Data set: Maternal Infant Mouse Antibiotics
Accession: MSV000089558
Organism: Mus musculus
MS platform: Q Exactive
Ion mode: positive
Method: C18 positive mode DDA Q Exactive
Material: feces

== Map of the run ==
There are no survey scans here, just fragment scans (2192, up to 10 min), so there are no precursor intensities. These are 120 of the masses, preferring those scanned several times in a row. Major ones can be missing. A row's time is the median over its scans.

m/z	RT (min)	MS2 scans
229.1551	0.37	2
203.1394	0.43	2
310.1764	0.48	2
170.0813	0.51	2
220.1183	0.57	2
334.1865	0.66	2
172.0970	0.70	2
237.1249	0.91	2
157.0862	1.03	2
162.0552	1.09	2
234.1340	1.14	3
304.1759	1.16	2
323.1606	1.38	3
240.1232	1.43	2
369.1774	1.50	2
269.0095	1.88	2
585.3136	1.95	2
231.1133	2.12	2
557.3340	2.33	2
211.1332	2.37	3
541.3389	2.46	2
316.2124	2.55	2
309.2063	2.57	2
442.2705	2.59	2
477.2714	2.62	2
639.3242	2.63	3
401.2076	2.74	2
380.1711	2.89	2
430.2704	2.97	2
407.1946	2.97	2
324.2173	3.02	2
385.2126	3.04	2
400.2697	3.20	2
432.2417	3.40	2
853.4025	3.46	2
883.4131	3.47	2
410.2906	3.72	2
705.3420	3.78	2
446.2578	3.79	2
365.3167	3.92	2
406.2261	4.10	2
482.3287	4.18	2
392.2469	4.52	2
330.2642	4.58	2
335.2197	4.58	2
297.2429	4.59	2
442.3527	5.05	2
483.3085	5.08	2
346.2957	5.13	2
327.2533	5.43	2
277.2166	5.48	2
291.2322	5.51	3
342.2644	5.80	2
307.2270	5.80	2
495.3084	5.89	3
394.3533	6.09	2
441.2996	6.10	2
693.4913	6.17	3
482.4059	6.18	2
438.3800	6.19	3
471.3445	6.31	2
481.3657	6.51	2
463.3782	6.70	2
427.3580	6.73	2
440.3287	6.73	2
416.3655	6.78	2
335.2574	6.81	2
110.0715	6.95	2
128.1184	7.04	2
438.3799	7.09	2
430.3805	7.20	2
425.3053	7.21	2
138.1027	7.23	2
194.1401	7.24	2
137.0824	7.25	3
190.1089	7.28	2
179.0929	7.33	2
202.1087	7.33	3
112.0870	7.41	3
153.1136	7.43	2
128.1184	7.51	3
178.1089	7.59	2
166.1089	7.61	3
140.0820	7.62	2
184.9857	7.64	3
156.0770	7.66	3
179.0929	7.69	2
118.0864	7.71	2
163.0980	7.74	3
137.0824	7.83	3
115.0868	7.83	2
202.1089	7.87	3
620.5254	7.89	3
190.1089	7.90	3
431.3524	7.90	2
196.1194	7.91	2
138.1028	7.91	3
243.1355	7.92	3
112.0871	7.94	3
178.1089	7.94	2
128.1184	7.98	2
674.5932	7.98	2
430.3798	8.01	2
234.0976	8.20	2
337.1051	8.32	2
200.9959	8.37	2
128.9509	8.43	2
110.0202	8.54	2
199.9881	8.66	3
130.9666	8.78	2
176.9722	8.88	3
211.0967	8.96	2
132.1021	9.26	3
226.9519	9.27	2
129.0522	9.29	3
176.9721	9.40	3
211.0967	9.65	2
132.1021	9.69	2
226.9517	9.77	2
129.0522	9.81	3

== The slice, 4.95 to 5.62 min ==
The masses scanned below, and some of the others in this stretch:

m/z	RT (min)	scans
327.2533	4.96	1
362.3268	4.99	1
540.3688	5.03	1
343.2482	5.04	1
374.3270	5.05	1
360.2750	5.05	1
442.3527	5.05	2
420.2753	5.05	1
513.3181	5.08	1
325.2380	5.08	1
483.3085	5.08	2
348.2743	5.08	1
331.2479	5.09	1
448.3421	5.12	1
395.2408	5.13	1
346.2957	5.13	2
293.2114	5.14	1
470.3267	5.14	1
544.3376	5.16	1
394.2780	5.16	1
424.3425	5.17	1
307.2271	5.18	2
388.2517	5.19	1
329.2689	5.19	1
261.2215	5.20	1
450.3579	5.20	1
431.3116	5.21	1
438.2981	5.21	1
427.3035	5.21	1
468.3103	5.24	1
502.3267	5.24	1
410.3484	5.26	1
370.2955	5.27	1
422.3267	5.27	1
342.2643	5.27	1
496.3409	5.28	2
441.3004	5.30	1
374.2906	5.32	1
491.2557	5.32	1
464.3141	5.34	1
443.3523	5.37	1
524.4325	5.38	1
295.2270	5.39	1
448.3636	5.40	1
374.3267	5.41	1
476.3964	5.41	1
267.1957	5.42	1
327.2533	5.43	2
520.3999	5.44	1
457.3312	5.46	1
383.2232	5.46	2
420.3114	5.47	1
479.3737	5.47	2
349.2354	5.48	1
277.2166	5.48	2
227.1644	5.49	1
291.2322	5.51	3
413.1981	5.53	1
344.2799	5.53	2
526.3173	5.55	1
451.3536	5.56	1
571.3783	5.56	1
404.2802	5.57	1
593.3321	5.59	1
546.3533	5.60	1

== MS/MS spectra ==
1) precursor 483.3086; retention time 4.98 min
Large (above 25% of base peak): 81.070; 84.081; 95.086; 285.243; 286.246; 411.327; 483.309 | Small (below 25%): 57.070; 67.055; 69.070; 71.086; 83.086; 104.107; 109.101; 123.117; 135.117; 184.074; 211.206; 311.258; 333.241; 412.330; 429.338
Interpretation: By mass alone: 135.117 C10H15+, 123.117 C9H15+, 109.101 C8H13+, 104.107 C5H14NO+, 95.086 C7H11+, 84.081 C5H10N+, 83.086 C6H11+, 81.070 C6H9+, 71.086 C5H11+, 69.070 C5H9+, 67.055 C5H7+, 57.070 C4H9+. Possible markers: 104.107 (choline), 84.081 (lysine or pipecolate immonium). Formula: undetermined. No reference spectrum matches.

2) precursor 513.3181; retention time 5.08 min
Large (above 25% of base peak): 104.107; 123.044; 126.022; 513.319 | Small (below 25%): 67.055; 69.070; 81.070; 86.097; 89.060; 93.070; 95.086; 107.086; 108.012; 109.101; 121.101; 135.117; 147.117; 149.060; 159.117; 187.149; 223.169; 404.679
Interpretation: By mass alone: 135.117 C10H15+, 123.044 C7H7O2+, 109.101 C8H13+, 107.086 C8H11+, 104.107 C5H14NO+, 95.086 C7H11+, 93.070 C7H9+, 89.060 C4H9O2+, 86.097 C5H12N+, 81.070 C6H9+, 69.070 C5H9+, 67.055 C5H7+. Possible markers: 104.107 (choline). Tentative formulas, best first: C27H49N2O3S2+, score 0.10. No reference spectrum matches.

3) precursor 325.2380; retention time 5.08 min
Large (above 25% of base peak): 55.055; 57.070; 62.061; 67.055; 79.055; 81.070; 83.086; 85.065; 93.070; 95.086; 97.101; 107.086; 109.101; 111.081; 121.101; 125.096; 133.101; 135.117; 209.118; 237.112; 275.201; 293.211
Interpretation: Ion C19H33O4+, likely [M+H]+ of C19H32O4; structure open.
Peaks:
55.055 C4H7+
57.070 C4H9+
67.055 C5H7+
79.055 C6H7+
81.070 C6H9+
83.086 C6H11+
85.065 C5H9O+
93.070 C7H9+
95.086 C7H11+
97.101 C7H13+
107.086 C8H11+
109.101 C8H13+
111.081 C7H11O+
125.096 C8H13O+
133.101 C10H13+
135.117 C10H15+
209.118 C12H17O3+
275.201 C18H27O2+
293.211 C18H29O3+ (CH4O lost)

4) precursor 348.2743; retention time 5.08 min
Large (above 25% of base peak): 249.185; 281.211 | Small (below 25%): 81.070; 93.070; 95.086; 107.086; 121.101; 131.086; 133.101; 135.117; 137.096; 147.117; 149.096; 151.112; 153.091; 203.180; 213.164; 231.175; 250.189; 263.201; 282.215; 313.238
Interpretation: Ion C18H38NO5+, likely [M+NH4]+ of C18H34O5; structure open.
Peaks:
81.070 C6H9+
93.070 C7H9+
95.086 C7H11+
107.086 C8H11+
131.086 C10H11+
133.101 C10H13+
135.117 C10H15+
137.096 C9H13O+
147.117 C11H15+
149.096 C10H13O+
151.112 C10H15O+
153.091 C9H13O2+
203.180 C15H23+
231.175 C16H23O+
249.185 C16H25O2+
263.201 C17H27O2+
281.211 C17H29O3+
313.238 C18H33O4+ (H2O + NH3 lost)
Ranked candidates for C18H34O5 [M+NH4]+:
COC(=O)CCCCCCCC(O)CCCCCCC(=O)OC (in silico) 0.11
COC(=O)CCCCCCCCC(O)CCCCCC(=O)OC (in silico) 0.03
none of these 0.86

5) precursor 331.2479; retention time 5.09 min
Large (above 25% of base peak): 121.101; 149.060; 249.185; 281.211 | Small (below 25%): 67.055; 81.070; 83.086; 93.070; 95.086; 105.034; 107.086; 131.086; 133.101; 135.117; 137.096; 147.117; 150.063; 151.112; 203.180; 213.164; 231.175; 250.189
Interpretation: Elutes with scan 4, and the two masses fit one molecule, C18H34O5, as [M+NH4]+ there and [M+H]+ here. That would make the ion C18H35O5+.
Peaks:
67.055 C5H7+
81.070 C6H9+
83.086 C6H11+
93.070 C7H9+
95.086 C7H11+
105.034 C7H5O+
107.086 C8H11+
131.086 C10H11+
133.101 C10H13+
135.117 C10H15+
137.096 C9H13O+
147.117 C11H15+
149.060 C9H9O2+
151.112 C10H15O+
203.180 C15H23+
213.164 C16H21+
231.175 C16H23O+
249.185 C16H25O2+
281.211 C17H29O3+
Ranked candidates for C18H34O5 [M+H]+:
COC(=O)CCCCCCCC(O)CCCCCCC(=O)OC (in silico) 0.13
none of these 0.87

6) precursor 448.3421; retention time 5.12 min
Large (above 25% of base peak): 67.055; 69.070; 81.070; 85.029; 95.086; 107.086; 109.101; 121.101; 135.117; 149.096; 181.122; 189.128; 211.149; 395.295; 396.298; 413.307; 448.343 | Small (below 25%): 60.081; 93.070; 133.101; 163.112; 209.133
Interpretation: The ion is C27H46NO4+. Class: Fatty Acyls.
Peaks:
60.081 C3H10N+
67.055 C5H7+
69.070 C5H9+
81.070 C6H9+
85.029 C4H5O2+
93.070 C7H9+
95.086 C7H11+
107.086 C8H11+
109.101 C8H13+
133.101 C10H13+
135.117 C10H15+
149.096 C10H13O+
163.112 C11H15O+
181.122 C11H17O2+
189.128 C13H17O+
209.133 C16H17+
211.149 C16H19+
395.295 C27H39O2+ (2 H2O + NH3 lost)
413.307 C27H41O3+ (H2O + NH3 lost)
448.343 C27H46NO4+ precursor

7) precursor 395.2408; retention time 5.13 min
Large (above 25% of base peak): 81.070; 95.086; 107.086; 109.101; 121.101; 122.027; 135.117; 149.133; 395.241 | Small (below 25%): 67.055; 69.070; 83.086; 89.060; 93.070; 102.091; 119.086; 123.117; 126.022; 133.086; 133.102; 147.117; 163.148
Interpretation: The ion is C20H36NaO6+. This ion alone may not settle the call.
Peaks:
67.055 C5H7+
69.070 C5H9+
81.070 C6H9+
83.086 C6H11+
89.060 C4H9O2+
93.070 C7H9+
95.086 C7H11+
107.086 C8H11+
109.101 C8H13+
119.086 C9H11+
123.117 C9H15+
133.086 C6H13O3+
133.102 C10H13+
135.117 C10H15+
147.117 C11H15+
149.133 C11H17+
163.148 C12H19+
395.241 C20H36NaO6+ precursor

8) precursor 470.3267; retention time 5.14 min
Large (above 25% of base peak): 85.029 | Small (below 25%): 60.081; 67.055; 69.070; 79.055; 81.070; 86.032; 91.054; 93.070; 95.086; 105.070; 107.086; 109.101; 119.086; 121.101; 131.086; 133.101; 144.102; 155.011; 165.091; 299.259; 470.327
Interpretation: Tentatively the lipid CAR 22:7 (C29H43NO4, [M+H]+).
Peaks:
60.081 C3H10N+
67.055 C5H7+
69.070 C5H9+
79.055 C6H7+
81.070 C6H9+
85.029 C4H5O2+
91.054 C7H7+
93.070 C7H9+
95.086 C7H11+
105.070 C8H9+
107.086 C8H11+
109.101 C8H13+
119.086 C9H11+
131.086 C10H11+
133.101 C10H13+
144.102 C7H14NO2+
165.091 C10H13O2+
299.259 C18H35O3+
470.327 C29H44NO4+ precursor

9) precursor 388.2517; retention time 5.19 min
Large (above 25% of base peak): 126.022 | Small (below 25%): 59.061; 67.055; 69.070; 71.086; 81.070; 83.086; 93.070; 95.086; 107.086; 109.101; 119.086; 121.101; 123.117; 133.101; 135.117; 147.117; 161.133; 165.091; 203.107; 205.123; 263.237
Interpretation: Likely the lipid FA 18:2 amide of taurine (C20H37NO4S, [M+H]+).
Peaks:
67.055 C5H7+
81.070 C6H9+
93.070 C7H9+
95.086 C7H11+
107.086 C8H11+
109.101 C8H13+
123.117 C9H15+
126.022 C2H8NO3S+
133.101 C10H13+
135.117 C10H15+
147.117 C11H15+
165.091 C10H13O2+
263.237 C18H31O+

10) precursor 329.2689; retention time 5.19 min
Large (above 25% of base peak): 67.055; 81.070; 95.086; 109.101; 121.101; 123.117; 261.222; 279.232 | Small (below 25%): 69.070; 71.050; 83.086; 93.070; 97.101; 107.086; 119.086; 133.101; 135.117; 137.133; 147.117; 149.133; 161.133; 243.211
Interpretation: Ion C19H37O4+, likely [M+H]+ of C19H36O4; structure open.
Peaks:
67.055 C5H7+
69.070 C5H9+
71.050 C4H7O+
81.070 C6H9+
83.086 C6H11+
93.070 C7H9+
95.086 C7H11+
97.101 C7H13+
107.086 C8H11+
109.101 C8H13+
119.086 C9H11+
123.117 C9H15+
133.101 C10H13+
135.117 C10H15+
137.133 C10H17+
147.117 C11H15+
149.133 C11H17+
161.133 C12H17+
243.211 C18H27+
261.222 C18H29O+
279.232 C18H31O2+

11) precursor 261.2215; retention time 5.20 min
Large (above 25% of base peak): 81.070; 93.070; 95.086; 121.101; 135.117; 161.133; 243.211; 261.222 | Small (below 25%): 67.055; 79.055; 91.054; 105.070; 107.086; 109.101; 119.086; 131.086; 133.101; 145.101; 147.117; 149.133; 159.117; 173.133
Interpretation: The ion is C18H29O+.
Peaks:
67.055 C5H7+
79.055 C6H7+
81.070 C6H9+
91.054 C7H7+
93.070 C7H9+
95.086 C7H11+
105.070 C8H9+
107.086 C8H11+
109.101 C8H13+
119.086 C9H11+
131.086 C10H11+
133.101 C10H13+
135.117 C10H15+
145.101 C11H13+
147.117 C11H15+
149.133 C11H17+
159.117 C12H15+
161.133 C12H17+
173.133 C13H17+ (C5H12O lost)
243.211 C18H27+ (H2O lost)
261.222 C18H29O+ precursor

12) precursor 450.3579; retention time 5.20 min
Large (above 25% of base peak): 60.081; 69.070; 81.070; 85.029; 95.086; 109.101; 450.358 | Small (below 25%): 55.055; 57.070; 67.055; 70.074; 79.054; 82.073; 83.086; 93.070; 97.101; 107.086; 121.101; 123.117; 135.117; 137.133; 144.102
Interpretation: The ion is C27H48NO4+.
Peaks:
55.055 C4H7+
57.070 C4H9+
60.081 C3H10N+
67.055 C5H7+
69.070 C5H9+
79.054 C6H7+
81.070 C6H9+
83.086 C6H11+
85.029 C4H5O2+
95.086 C7H11+
97.101 C7H13+
107.086 C8H11+
109.101 C8H13+
123.117 C9H15+
135.117 C10H15+
137.133 C10H17+
144.102 C7H14NO2+
450.358 C27H48NO4+ precursor

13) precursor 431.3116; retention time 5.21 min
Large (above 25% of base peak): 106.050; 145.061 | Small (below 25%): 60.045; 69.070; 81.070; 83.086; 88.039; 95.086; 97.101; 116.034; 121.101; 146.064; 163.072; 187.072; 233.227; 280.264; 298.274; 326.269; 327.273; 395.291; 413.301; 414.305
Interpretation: Ion C22H43N2O6+, likely [M+H]+ of C22H42N2O6; structure open. Class: Carboxylic acids and derivatives.
Peaks:
60.045 C2H6NO+
69.070 C5H9+
83.086 C6H11+
88.039 C3H6NO2+
95.086 C7H11+
97.101 C7H13+
106.050 C3H8NO3+
116.034 C4H6NO3+
145.061 C5H9N2O3+
163.072 C5H11N2O4+
187.072 C7H11N2O4+
233.227 C17H29+
280.264 C18H34NO+
298.274 C18H36NO2+
326.269 C19H36NO3+
395.291 C22H39N2O4+ (2 H2O lost)
413.301 C22H41N2O5+ (H2O lost)

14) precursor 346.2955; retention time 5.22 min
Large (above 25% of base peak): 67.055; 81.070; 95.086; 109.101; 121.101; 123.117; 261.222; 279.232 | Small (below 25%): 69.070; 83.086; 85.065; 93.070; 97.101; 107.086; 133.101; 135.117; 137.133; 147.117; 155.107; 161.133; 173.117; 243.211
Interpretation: Appears at about the same time as scan 10, and the two masses fit one molecule, C19H36O4, as [M+H]+ there and [M+NH4]+ here. That would make the ion C19H40NO4+.
Peaks:
67.055 C5H7+
69.070 C5H9+
81.070 C6H9+
83.086 C6H11+
85.065 C5H9O+
93.070 C7H9+
95.086 C7H11+
97.101 C7H13+
107.086 C8H11+
109.101 C8H13+
123.117 C9H15+
133.101 C10H13+
135.117 C10H15+
137.133 C10H17+
147.117 C11H15+
155.107 C9H15O2+
161.133 C12H17+
173.117 C9H17O3+
243.211 C18H27+
261.222 C18H29O+
279.232 C18H31O2+

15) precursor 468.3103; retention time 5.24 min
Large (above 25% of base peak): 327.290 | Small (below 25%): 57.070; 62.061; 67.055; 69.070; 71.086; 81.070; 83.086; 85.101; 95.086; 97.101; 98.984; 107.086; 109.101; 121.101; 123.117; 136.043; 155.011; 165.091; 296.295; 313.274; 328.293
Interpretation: [M+H]+ of LPE 17:0, C22H46NO7P (rule-based lipid annotation).
Peaks:
57.070 C4H9+
62.061 C2H8NO+
67.055 C5H7+
69.070 C5H9+
71.086 C5H11+
81.070 C6H9+
83.086 C6H11+
85.101 C6H13+
95.086 C7H11+
97.101 C7H13+
98.984 H4O4P+
107.086 C8H11+
109.101 C8H13+
123.117 C9H15+
155.011 C3H8O5P+
165.091 C10H13O2+
296.295 C19H38NO+
313.274 C19H37O3+
327.290 C20H39O3+

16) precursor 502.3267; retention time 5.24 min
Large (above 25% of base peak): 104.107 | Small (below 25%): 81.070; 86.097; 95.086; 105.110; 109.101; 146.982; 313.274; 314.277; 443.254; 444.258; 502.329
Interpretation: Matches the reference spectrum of LPC O-16:1: C24H50NO6P, ion [M+Na]+.
Peaks:
86.097 C5H12N+
104.107 C5H14NO+
146.982 C2H5NaO4P+
443.254 C21H41NaO6P+ (C3H9N lost)
502.329 C24H50NNaO6P+ precursor

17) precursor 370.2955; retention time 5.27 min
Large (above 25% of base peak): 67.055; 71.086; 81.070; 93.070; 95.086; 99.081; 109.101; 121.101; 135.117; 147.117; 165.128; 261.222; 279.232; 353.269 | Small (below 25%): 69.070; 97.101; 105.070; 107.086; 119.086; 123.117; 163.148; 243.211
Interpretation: Ion C21H40NO4+, likely [M+NH4]+ of C21H36O4; structure open.
Peaks:
67.055 C5H7+
69.070 C5H9+
71.086 C5H11+
81.070 C6H9+
93.070 C7H9+
95.086 C7H11+
97.101 C7H13+
99.081 C6H11O+
105.070 C8H9+
107.086 C8H11+
109.101 C8H13+
119.086 C9H11+
123.117 C9H15+
135.117 C10H15+
147.117 C11H15+
163.148 C12H19+
165.128 C11H17O+
243.211 C18H27+
261.222 C18H29O+
279.232 C18H31O2+ (C3H9NO2 lost)
353.269 C21H37O4+ (NH3 lost)
Ranked candidates for C21H36O4 [M+NH4]+:
CCCCCC1OC1CC=CCCCCCCCC(=O)OCC1CO1 (in silico) 0.09
none of these 0.91

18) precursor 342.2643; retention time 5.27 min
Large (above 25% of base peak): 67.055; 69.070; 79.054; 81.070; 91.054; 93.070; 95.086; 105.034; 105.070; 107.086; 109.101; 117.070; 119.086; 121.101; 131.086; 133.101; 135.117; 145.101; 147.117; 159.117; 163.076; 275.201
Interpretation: Ion C19H36NO4+, likely [M+NH4]+ of C19H32O4; structure open.
Peaks:
67.055 C5H7+
69.070 C5H9+
79.054 C6H7+
81.070 C6H9+
91.054 C7H7+
93.070 C7H9+
95.086 C7H11+
105.034 C7H5O+
105.070 C8H9+
107.086 C8H11+
109.101 C8H13+
117.070 C9H9+
119.086 C9H11+
131.086 C10H11+
133.101 C10H13+
135.117 C10H15+
145.101 C11H13+
147.117 C11H15+
159.117 C12H15+
163.076 C10H11O2+
275.201 C18H27O2+

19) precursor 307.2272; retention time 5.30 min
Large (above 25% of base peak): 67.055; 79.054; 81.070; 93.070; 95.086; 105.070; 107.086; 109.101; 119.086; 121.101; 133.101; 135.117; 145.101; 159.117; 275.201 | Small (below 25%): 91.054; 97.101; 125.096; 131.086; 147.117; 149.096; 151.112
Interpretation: The ion is C19H31O3+.
Peaks:
67.055 C5H7+
79.054 C6H7+
81.070 C6H9+
91.054 C7H7+
93.070 C7H9+
95.086 C7H11+
97.101 C7H13+
105.070 C8H9+
107.086 C8H11+
109.101 C8H13+
119.086 C9H11+
125.096 C8H13O+
131.086 C10H11+
133.101 C10H13+
135.117 C10H15+
145.101 C11H13+
147.117 C11H15+
149.096 C10H13O+
151.112 C10H15O+
159.117 C12H15+
275.201 C18H27O2+ (CH4O lost)

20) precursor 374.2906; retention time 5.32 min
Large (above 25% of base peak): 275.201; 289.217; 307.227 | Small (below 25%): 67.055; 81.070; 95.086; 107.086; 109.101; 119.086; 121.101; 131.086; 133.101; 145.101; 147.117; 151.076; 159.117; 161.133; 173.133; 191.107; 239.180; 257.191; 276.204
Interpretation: Ion C20H40NO5+, likely [M+NH4]+ of C20H36O5; structure open.
Peaks:
67.055 C5H7+
81.070 C6H9+
95.086 C7H11+
107.086 C8H11+
109.101 C8H13+
119.086 C9H11+
131.086 C10H11+
133.101 C10H13+
145.101 C11H13+
147.117 C11H15+
151.076 C9H11O2+
159.117 C12H15+
161.133 C12H17+
173.133 C13H17+
191.107 C12H15O2+
257.191 C18H25O+
275.201 C18H27O2+
289.217 C19H29O2+
307.227 C19H31O3+

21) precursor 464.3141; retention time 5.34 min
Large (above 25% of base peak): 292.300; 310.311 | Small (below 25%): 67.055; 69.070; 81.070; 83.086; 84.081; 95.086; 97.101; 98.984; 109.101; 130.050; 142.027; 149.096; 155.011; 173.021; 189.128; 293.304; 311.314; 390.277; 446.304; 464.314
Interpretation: Ion C23H47NO6P+, likely [M+H]+ of C23H46NO6P; structure open.
Peaks:
67.055 C5H7+
69.070 C5H9+
81.070 C6H9+
83.086 C6H11+
84.081 C5H10N+
95.086 C7H11+
97.101 C7H13+
98.984 H4O4P+
109.101 C8H13+
130.050 C5H8NO3+
142.027 C2H9NO4P+
149.096 C10H13O+
155.011 C3H8O5P+
173.021 C3H10O6P+
189.128 C13H17O+
292.300 C20H38N+
310.311 C20H40NO+
390.277 C20H41NO4P+ (C3H6O2 lost)
446.304 C23H45NO5P+ (H2O lost)
464.314 C23H47NO6P+ precursor
Ranked candidates for C23H46NO6P [M+H]+:
CCCCCC=CCC=CCCCCCCCCNCCOP(=O)(O)OCC(O)CO (in silico) 0.13
none of these 0.87

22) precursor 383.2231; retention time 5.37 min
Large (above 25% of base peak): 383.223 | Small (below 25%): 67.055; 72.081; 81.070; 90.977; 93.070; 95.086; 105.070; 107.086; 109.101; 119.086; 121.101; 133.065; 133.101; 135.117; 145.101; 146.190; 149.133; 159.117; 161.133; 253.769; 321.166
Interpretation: Tentative composition C24H31O4+.
Peaks:
67.055 C5H7+
81.070 C6H9+
93.070 C7H9+
95.086 C7H11+
105.070 C8H9+
107.086 C8H11+
109.101 C8H13+
119.086 C9H11+
133.065 C9H9O+
133.101 C10H13+
135.117 C10H15+
145.101 C11H13+
149.133 C11H17+
159.117 C12H15+
161.133 C12H17+
383.223 C24H31O4+ precursor

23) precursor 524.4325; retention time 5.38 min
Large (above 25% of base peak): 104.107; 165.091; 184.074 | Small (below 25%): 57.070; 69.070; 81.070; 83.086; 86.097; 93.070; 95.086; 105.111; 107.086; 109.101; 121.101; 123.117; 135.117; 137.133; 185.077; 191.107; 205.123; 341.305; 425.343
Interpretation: By mass alone: 165.091 C10H13O2+, 137.133 C10H17+, 135.117 C10H15+, 123.117 C9H15+, 109.101 C8H13+, 107.086 C8H11+, 104.107 C5H14NO+, 95.086 C7H11+, 93.070 C7H9+, 86.097 C5H12N+, 83.086 C6H11+, 81.070 C6H9+, 69.070 C5H9+, 57.070 C4H9+. Possible markers: 104.107 (choline). Formula: undetermined. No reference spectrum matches.

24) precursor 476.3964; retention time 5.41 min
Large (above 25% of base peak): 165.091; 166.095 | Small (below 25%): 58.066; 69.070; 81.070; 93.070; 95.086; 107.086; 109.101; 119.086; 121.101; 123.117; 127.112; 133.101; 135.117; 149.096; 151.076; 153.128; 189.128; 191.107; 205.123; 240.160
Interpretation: By mass alone: 165.091 C10H13O2+, 153.128 C10H17O+, 151.076 C9H11O2+, 149.096 C10H13O+, 135.117 C10H15+, 133.101 C10H13+, 127.112 C8H15O+, 123.117 C9H15+, 119.086 C9H11+, 109.101 C8H13+, 107.086 C8H11+, 95.086 C7H11+, 93.070 C7H9+, 81.070 C6H9+, 69.070 C5H9+, 58.066 C3H8N+. Tentative formulas, best first: C26H54NO6+, score 0.31. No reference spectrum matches.

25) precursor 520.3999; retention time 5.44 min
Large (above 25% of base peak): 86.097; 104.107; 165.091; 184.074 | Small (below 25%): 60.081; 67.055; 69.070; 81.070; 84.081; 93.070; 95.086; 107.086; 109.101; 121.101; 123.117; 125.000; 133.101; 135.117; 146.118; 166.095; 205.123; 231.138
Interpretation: By mass alone: 165.091 C10H13O2+, 146.118 C7H16NO2+, 135.117 C10H15+, 133.101 C10H13+, 109.101 C8H13+, 107.086 C8H11+, 104.107 C5H14NO+, 95.086 C7H11+, 86.097 C5H12N+, 81.070 C6H9+, 60.081 C3H10N+. Possible markers: 104.107 (choline). Formula: undetermined. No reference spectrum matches.

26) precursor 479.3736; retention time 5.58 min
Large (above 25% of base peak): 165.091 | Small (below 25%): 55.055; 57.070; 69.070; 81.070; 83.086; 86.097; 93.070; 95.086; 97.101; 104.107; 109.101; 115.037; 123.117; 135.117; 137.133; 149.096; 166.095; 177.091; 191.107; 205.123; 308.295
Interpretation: By mass alone: 165.091 C10H13O2+, 149.096 C10H13O+, 137.133 C10H17+, 135.117 C10H15+, 123.117 C9H15+, 109.101 C8H13+, 104.107 C5H14NO+, 97.101 C7H13+, 95.086 C7H11+, 86.097 C5H12N+, 83.086 C6H11+, 81.070 C6H9+, 69.070 C5H9+. Formula: undetermined. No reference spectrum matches.

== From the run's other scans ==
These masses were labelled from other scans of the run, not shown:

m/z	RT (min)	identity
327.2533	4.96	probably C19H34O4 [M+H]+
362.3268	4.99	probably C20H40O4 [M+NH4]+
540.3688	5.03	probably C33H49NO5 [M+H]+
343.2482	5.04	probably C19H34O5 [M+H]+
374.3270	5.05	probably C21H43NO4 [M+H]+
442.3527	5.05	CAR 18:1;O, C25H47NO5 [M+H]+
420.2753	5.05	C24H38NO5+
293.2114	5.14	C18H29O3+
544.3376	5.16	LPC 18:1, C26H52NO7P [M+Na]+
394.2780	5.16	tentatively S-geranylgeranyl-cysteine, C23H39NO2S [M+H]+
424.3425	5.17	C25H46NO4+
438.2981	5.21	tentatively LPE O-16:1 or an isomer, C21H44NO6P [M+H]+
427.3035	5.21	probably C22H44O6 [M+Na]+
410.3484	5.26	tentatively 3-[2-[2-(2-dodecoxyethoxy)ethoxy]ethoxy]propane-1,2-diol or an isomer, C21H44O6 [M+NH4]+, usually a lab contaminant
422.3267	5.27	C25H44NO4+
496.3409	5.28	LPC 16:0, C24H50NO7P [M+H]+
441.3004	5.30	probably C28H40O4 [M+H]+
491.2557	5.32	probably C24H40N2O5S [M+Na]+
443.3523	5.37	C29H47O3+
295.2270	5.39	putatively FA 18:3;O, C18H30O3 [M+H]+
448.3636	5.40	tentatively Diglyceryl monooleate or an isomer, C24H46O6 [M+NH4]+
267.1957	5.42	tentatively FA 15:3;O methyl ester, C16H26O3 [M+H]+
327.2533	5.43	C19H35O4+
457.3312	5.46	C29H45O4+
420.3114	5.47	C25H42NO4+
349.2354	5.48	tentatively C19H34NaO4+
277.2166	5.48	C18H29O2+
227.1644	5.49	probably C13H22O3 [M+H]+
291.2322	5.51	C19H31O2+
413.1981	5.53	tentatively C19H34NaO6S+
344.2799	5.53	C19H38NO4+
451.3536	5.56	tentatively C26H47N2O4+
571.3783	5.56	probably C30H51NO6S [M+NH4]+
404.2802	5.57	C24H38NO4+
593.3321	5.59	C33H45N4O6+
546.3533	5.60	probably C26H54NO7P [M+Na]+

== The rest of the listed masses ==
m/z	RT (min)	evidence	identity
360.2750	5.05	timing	probably [M+NH4]+ of the molecule that gives 343.2482 (C19H34O5)
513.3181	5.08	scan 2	unlabelled
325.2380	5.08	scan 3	probably C19H32O4 [M+H]+
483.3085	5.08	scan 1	unlabelled
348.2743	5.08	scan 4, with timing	probably [M+NH4]+ of the molecule that gives 331.2479 (C18H34O5)
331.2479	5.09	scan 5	probably C18H34O5 [M+H]+
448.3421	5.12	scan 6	C27H46NO4+
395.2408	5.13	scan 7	probably C20H36NaO6+
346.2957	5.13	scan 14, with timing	probably [M+NH4]+ of the molecule that gives 329.2689 (C19H36O4)
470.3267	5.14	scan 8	tentatively CAR 22:7, C29H43NO4 [M+H]+
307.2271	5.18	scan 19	C19H31O3+
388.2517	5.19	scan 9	likely FA 18:2 amide of taurine, C20H37NO4S [M+H]+
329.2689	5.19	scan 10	probably C19H36O4 [M+H]+
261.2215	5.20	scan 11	C18H29O+
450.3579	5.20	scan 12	C27H48NO4+
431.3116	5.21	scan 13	probably C22H42N2O6 [M+H]+
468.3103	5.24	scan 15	LPE 17:0, C22H46NO7P [M+H]+
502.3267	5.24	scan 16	putatively LPC O-16:1, C24H50NO6P [M+Na]+
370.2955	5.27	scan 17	probably C21H36O4 [M+NH4]+
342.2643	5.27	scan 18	probably C19H32O4 [M+NH4]+
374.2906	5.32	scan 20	probably C20H36O5 [M+NH4]+
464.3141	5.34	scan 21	probably C23H46NO6P [M+H]+
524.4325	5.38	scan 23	unlabelled
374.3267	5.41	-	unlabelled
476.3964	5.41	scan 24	unlabelled
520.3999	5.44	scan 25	unlabelled
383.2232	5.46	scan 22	tentatively C24H31O4+
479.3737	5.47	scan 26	unlabelled
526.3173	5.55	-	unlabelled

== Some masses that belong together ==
- At 5.04 min, 2 masses probably come from one molecule, C19H34O5: 343.2482 [M+H]+ and 360.2750 [M+NH4]+.
- At 5.09 min, 2 masses probably come from one molecule, C18H34O5: 331.2479 [M+H]+ and 348.2743 [M+NH4]+.
- At 5.19 min, 2 masses probably come from one molecule, C19H36O4: 329.2689 [M+H]+ and 346.2957 [M+NH4]+.